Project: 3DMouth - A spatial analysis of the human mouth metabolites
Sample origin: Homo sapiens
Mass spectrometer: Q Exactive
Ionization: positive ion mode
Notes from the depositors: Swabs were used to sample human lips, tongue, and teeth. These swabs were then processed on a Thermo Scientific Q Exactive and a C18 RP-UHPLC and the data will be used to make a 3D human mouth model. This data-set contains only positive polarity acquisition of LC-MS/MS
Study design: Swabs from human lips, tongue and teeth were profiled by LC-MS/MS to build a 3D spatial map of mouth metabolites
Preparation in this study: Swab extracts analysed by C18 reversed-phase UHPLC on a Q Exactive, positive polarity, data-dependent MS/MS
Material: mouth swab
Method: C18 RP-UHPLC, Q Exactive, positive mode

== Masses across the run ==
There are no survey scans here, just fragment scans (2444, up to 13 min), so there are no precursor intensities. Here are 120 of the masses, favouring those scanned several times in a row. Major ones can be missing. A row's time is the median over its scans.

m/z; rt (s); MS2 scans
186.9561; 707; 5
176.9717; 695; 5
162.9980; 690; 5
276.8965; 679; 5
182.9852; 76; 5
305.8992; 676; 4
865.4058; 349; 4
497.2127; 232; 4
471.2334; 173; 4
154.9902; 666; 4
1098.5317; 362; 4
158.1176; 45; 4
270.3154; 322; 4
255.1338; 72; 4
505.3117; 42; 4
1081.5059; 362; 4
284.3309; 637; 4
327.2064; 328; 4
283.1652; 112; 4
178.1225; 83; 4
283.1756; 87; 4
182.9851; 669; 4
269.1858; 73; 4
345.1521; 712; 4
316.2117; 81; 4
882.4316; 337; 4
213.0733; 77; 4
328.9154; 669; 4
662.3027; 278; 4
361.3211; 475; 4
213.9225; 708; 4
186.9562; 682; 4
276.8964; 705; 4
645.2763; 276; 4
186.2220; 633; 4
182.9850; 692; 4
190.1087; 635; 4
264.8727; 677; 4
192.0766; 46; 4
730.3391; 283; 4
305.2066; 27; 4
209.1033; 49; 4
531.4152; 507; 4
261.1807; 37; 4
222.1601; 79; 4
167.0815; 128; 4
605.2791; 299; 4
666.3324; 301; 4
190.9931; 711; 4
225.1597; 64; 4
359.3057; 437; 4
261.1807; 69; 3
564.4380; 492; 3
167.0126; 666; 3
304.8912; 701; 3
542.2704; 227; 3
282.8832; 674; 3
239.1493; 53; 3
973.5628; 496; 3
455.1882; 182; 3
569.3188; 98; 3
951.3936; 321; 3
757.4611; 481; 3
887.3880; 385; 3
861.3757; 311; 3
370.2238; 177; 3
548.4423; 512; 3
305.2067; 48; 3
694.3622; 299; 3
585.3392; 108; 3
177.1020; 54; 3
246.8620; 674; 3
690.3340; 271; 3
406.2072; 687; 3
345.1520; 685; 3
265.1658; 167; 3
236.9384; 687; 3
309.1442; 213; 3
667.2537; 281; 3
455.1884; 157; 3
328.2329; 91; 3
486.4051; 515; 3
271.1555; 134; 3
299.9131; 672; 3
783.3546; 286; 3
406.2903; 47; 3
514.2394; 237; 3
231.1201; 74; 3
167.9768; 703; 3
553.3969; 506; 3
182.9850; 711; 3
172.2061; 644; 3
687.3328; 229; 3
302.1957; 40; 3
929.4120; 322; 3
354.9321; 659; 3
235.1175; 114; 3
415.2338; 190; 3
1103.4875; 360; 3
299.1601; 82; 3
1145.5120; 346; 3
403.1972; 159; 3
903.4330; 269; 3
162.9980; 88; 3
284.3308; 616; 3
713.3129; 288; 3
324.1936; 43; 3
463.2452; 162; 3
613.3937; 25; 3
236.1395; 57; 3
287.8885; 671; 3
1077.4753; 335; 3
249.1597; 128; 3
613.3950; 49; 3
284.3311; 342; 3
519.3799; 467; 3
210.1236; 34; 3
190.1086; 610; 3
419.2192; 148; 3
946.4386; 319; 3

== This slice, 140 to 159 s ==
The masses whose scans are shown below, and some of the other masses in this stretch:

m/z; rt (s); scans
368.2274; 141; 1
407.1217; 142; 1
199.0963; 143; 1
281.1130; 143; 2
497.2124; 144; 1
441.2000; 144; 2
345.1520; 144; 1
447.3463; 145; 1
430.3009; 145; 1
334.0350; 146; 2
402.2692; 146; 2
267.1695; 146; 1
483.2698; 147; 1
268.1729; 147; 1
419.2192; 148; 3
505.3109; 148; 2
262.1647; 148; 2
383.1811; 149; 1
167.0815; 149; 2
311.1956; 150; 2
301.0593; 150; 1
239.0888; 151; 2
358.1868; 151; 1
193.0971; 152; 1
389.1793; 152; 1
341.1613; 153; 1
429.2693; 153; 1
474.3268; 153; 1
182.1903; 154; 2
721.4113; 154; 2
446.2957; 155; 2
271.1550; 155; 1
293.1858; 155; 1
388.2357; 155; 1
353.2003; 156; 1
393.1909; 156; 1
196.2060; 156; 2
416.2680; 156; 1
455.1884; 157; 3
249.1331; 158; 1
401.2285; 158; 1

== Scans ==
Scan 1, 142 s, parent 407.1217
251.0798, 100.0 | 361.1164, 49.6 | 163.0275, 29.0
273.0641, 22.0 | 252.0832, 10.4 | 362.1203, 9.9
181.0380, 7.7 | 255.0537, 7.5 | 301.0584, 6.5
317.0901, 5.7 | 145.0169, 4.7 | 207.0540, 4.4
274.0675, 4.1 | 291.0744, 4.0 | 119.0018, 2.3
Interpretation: Likely metal adduct ion. (p = 0.69)

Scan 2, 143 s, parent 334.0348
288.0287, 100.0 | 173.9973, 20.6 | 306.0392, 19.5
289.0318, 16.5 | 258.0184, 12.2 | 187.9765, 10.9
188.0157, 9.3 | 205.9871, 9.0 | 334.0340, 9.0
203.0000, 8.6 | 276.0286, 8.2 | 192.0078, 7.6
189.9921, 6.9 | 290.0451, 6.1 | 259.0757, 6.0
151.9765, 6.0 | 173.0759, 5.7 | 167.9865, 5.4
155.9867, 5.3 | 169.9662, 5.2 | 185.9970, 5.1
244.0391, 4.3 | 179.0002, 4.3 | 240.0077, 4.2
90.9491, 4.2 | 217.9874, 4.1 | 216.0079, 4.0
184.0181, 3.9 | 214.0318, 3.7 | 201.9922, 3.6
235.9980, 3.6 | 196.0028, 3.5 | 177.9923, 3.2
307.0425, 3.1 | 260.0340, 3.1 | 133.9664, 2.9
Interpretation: Reads as iron adduct ion (FeC11H18O8+). (p = 0.80)

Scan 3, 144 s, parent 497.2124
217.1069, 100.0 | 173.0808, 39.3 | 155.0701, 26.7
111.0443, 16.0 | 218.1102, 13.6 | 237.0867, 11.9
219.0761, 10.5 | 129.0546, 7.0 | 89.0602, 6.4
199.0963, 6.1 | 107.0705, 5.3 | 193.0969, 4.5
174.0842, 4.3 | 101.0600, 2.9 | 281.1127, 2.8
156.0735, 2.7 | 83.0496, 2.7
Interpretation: Reads as magnesium adduct ion (MgC17H37N4O9S+). A better scan would help confirm this. (p = 0.80)

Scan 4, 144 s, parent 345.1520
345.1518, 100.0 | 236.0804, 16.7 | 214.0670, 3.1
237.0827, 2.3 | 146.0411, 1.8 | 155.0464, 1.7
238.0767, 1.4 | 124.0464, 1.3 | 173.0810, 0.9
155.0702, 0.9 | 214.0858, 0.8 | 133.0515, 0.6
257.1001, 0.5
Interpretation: Tentative composition C14H26NaO8+. A better scan would help confirm this.

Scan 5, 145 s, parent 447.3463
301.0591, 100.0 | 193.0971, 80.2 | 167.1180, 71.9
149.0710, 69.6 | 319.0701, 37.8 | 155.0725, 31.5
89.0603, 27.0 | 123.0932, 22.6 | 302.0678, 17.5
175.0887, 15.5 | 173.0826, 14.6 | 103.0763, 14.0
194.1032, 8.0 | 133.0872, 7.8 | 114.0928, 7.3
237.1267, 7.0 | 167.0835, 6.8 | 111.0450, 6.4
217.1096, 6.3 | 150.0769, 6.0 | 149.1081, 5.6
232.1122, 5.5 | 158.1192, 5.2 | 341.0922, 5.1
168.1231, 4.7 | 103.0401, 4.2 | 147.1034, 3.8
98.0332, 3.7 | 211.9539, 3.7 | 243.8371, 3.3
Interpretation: Small ions: 158.1192 C8H16NO2+, 123.0932 C7H11N2+, 114.0928 C6H12NO+, 89.0603 C4H9O2+. Commonly read as 89.0603 (polyethylene glycol unit), though other structures fit.

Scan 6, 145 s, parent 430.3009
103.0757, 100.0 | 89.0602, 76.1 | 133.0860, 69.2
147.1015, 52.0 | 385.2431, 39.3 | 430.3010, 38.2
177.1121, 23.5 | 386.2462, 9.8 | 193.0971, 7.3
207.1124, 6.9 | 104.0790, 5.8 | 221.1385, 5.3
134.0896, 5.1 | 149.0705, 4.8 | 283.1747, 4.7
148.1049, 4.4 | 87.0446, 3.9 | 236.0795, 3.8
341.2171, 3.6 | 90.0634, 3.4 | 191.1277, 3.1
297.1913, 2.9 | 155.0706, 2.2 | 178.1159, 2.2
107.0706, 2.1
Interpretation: Losses from the precursor: C2H7N to 385.2431. Small ions: 89.0602 C4H9O2+. Commonly read as 89.0602 (polyethylene glycol unit), though other structures fit.

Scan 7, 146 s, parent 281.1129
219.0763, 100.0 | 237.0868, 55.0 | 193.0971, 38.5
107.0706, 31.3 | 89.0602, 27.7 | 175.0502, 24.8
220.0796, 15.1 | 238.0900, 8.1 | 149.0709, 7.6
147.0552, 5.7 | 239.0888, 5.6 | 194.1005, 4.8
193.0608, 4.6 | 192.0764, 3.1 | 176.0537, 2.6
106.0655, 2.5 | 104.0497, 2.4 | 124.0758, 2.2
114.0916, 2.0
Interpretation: Ranked ion formulas (unconfirmed): C13H17N2O5+, score 0.45. Small ions: 107.0706 C4H11O3+, 89.0602 C4H9O2+. Commonly read as 89.0602 (polyethylene glycol unit), though other structures fit.

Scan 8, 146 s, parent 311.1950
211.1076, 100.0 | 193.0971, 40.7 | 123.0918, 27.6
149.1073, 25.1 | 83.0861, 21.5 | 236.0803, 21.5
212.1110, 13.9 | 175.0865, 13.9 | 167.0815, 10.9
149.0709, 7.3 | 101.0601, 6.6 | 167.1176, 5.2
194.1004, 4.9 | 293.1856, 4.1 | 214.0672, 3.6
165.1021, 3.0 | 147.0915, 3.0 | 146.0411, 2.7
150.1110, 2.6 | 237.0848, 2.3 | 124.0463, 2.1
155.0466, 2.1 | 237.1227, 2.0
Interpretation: Tentative composition C16H27N2O4+. (p = 0.65).
Fragment ions:
  m/z 83.0861 C6H11+
  m/z 101.0601 C5H9O2+
  m/z 123.0918 C7H11N2+ (loss of C9H16O4)
  m/z 149.0709 C8H9N2O+ (loss of C8H18O3)
  m/z 149.1073 C9H13N2+ (loss of C7H14O4)
  m/z 167.0815 C8H11N2O2+ (loss of C8H16O2)
  m/z 167.1176 C9H15N2O+ (loss of C7H12O3)
  m/z 193.0971 C10H13N2O2+ (loss of C6H14O2)
  m/z 211.1076 C10H15N2O3+ (loss of C6H12O)
  m/z 293.1856 C16H25N2O3+ (loss of H2O)

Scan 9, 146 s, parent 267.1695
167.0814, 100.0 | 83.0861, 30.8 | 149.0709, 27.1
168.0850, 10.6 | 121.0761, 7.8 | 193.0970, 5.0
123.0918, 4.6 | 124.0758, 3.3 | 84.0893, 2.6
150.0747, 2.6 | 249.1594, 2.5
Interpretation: Tentative composition C14H23N2O3+. (p = 0.86).
Fragment ions:
  m/z 83.0861 C6H11+ (loss of C8H12N2O3)
  m/z 121.0761 C7H9N2+ (loss of C7H14O3)
  m/z 123.0918 C7H11N2+ (loss of C7H12O3)
  m/z 149.0709 C8H9N2O+ (loss of C6H14O2)
  m/z 167.0814 C8H11N2O2+ (loss of C6H12O)
  m/z 193.0970 C10H13N2O2+ (loss of C4H10O)

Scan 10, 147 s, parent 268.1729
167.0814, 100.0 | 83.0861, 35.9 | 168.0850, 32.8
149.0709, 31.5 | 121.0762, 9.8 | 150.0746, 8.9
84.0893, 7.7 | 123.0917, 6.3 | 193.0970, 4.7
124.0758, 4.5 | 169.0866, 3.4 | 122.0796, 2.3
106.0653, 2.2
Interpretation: Tentative composition C14H23N2O3+. What was isolated is the M+1 isotope of that ion. (p = 0.78)

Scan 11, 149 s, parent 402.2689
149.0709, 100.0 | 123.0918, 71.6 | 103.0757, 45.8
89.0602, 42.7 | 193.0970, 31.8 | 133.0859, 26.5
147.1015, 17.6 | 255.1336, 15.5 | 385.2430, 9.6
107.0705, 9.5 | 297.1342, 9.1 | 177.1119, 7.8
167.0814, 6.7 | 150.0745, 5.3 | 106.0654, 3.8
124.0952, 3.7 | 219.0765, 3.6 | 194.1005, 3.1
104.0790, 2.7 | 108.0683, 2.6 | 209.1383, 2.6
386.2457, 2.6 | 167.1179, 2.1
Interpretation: Ion C17H40NO9+, likely [M+NH4]+ of C17H36O9; structure open. Much of the strong signal is not assigned to this ion.

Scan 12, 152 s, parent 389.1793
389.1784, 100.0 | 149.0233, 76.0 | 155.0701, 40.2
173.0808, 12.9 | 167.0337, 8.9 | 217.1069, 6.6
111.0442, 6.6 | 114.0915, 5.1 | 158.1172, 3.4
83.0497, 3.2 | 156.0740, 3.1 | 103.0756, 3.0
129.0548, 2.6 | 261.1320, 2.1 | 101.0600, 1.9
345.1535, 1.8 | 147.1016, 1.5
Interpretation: Tentatively 1,4,7,14,17-pentaoxacyclotricosane-8,13,18,23-tetrone, O=C1CCCCC(=O)OCCOC(=O)CCCCC(=O)OCCOCCO1 (C18H28O9, [M+H]+). (p = 0.63).
Fragment ions:
  m/z 83.0497 C5H7O+
  m/z 111.0442 C6H7O2+
  m/z 149.0233 C8H5O3+
  m/z 167.0337 C8H7O4+
  m/z 217.1069 C10H17O5+ (loss of C8H12O4)
  m/z 389.1784 precursor
Possible structures for C18H28O9 [M+H]+ (probability):
  1,4,7,14,17-pentaoxacyclotricosane-8,13,18,23-tetrone, O=C1CCCCC(=O)OCCOC(=O)CCCCC(=O)OCCOCCO1 (0.63)
  none of these (0.37)

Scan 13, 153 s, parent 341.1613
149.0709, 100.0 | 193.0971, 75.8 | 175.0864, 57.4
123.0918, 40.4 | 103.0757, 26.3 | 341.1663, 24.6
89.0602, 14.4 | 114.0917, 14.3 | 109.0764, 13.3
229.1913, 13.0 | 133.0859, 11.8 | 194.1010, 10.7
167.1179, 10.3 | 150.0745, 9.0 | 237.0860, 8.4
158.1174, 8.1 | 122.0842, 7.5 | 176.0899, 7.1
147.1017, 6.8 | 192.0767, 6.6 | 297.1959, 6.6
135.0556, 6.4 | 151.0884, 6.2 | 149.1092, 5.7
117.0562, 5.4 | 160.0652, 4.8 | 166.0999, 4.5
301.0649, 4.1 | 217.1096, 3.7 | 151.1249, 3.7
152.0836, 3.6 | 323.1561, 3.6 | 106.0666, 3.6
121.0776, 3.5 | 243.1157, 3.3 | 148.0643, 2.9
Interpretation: Tentative composition C18H21N4O3+. This ion alone may not settle the call. (p = 0.80).
Fragment ions:
  m/z 103.0757 C5H11O2+
  m/z 109.0764 C6H9N2+
  m/z 114.0917 C6H12NO+
  m/z 117.0562 C5H9O3+
  m/z 123.0918 C7H11N2+
  m/z 135.0556 C7H7N2O+
  m/z 147.1017 C7H15O3+ (loss of C11H6N4)
  m/z 149.0709 C8H9N2O+ (loss of C10H12N2O2)
  m/z 149.1092 C9H13N2+ (loss of C9H8N2O3)
  m/z 151.0884 C8H11N2O+ (loss of C10H10N2O2)
  m/z 158.1174 C8H16NO2+ (loss of C10H5N3O)
  m/z 167.1179 C9H15N2O+ (loss of C9H6N2O2)
  m/z 175.0864 C10H11N2O+ (loss of C8H10N2O2)
  m/z 192.0767 C9H10N3O2+ (loss of C9H11NO)
  m/z 193.0971 C10H13N2O2+ (loss of C8H8N2O)

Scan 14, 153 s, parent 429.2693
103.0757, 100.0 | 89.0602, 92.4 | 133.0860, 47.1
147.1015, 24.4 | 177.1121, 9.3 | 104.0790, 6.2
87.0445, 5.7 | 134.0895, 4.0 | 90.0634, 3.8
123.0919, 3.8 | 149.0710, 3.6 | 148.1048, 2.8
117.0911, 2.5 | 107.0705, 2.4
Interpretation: Likely nonaethylene glycol monomethyl ether, COCCOCCOCCOCCOCCOCCOCCOCCOCCO (C19H40O10, [M+H]+). (p = 0.76). Likely class: Organooxygen compounds.
Fragment ions:
  m/z 87.0445 C4H7O2+
  m/z 89.0602 C4H9O2+
  m/z 103.0757 C5H11O2+ from *CCOCCOC
  m/z 133.0860 C6H13O3+
  m/z 147.1015 C7H15O3+ from *CCOCCOCCOC
  m/z 177.1121 C8H17O4+
Possible structures for C19H40O10 [M+H]+ (probability):
  nonaethylene glycol monomethyl ether, COCCOCCOCCOCCOCCOCCOCCOCCOCCO (0.76)
  none of these (0.24)

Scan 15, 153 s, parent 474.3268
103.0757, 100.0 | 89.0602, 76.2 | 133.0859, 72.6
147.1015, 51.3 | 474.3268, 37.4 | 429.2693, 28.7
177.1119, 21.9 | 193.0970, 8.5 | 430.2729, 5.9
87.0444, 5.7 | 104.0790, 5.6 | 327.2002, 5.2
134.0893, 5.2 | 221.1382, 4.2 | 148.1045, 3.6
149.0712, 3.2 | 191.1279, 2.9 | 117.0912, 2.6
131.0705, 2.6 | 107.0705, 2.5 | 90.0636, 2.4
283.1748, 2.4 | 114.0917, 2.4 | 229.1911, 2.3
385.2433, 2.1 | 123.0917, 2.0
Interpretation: Ion C21H48NO10+, likely [M+NH4]+ of C21H44O10; structure open. (p = 0.91). Likely class: Organooxygen compounds. A better scan would help confirm this.
Fragment ions:
  m/z 87.0444 C4H7O2+
  m/z 89.0602 C4H9O2+
  m/z 103.0757 C5H11O2+
  m/z 133.0859 C6H13O3+
  m/z 147.1015 C7H15O3+
  m/z 177.1119 C8H17O4+
  m/z 221.1382 C10H21O5+
  m/z 327.2002 C14H31O8+ (loss of C7H17NO2)
  m/z 429.2693 C19H41O10+ (loss of C2H7N)
  m/z 474.3268 precursor

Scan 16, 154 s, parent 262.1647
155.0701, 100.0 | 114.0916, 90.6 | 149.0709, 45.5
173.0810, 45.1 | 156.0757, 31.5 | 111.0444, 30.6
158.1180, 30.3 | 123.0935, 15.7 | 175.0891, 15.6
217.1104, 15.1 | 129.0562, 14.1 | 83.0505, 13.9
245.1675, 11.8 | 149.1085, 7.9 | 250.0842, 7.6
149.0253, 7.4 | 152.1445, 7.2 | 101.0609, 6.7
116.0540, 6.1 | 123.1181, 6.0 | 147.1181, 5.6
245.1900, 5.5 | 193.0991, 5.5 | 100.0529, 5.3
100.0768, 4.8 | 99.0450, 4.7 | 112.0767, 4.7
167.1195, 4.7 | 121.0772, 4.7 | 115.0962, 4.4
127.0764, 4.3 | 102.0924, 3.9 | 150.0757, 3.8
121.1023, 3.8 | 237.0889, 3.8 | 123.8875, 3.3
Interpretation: Ion C12H24NO5+, likely [M+H]+ of C12H23NO5; structure open.

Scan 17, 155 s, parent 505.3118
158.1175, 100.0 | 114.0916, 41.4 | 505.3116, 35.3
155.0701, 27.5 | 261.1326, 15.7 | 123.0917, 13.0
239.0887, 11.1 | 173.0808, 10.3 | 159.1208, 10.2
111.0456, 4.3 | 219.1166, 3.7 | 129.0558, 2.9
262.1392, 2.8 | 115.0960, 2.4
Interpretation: Tentative composition C24H45N2O9+. (p = 0.50).
Fragment ions:
  m/z 111.0456 C6H7O2+
  m/z 114.0916 C6H12NO+
  m/z 123.0917 C7H11N2+
  m/z 158.1175 C8H16NO2+
  m/z 239.0887 C7H15N2O7+
  m/z 261.1326 C12H21O6+
  m/z 505.3116 precursor

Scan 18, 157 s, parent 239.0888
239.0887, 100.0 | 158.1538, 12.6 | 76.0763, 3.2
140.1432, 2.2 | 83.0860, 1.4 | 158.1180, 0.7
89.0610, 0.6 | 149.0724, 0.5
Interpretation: Ion formula C10H16NaO5+; adduct and structure open. This ion alone may not settle the call.

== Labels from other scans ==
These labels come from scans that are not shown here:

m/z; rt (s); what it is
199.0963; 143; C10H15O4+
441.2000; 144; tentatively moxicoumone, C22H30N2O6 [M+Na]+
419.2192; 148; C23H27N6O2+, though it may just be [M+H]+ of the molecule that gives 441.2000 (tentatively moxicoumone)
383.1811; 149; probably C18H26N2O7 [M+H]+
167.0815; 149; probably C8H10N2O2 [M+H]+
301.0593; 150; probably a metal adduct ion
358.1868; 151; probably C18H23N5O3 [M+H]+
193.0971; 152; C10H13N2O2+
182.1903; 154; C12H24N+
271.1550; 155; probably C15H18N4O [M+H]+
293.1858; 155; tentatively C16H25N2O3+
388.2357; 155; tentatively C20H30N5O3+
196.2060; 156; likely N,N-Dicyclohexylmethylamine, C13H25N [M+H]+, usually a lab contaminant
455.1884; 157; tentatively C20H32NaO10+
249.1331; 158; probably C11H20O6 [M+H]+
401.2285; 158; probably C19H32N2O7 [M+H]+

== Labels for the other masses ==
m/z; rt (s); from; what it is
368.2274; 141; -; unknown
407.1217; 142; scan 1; probably a metal adduct ion
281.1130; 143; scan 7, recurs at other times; unknown (perhaps background, or a peak's tail)
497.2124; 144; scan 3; probably a magnesium adduct ion
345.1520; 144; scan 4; tentatively C14H26NaO8+
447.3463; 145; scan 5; unknown
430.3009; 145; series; likely a PEG-type polymer or detergent, one of a series 44.026 Da apart in neutral mass
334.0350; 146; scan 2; probably an iron adduct ion
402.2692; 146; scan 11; probably C17H36O9 [M+NH4]+ (the spectrum may be mixed), in a PEG-type series, so probably a contaminant
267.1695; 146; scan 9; tentatively C14H23N2O3+
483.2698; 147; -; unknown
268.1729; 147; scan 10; perhaps an isotope peak of C14H23N2O3+
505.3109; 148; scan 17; tentatively C24H45N2O9+
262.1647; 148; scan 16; probably C12H23NO5 [M+H]+
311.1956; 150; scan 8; tentatively C16H27N2O4+
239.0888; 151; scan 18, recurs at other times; probably C10H16NaO5+ (perhaps background, or a peak's tail)
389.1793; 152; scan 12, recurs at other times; tentatively 1,4,7,14,17-pentaoxacyclotricosane-8,13,18,23-tetrone, C18H28O9 [M+H]+, usually a lab contaminant (perhaps background, or a peak's tail)
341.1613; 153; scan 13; tentatively C18H21N4O3+
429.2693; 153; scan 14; likely nonaethylene glycol monomethyl ether, C19H40O10 [M+H]+, usually a lab contaminant
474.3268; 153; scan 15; probably C21H44O10 [M+NH4]+, in a PEG-type series, so probably a contaminant
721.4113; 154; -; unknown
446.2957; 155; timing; probably [M+NH4]+ of the molecule that gives 429.2693 (likely nonaethylene glycol monomethyl ether), usually a lab contaminant
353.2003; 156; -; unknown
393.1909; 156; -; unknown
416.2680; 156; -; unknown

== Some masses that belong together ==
- At 153 s, 2 masses probably come from one molecule, likely nonaethylene glycol monomethyl ether (C19H40O10), usually a lab contaminant: 429.2693 [M+H]+ and 446.2957 [M+NH4]+.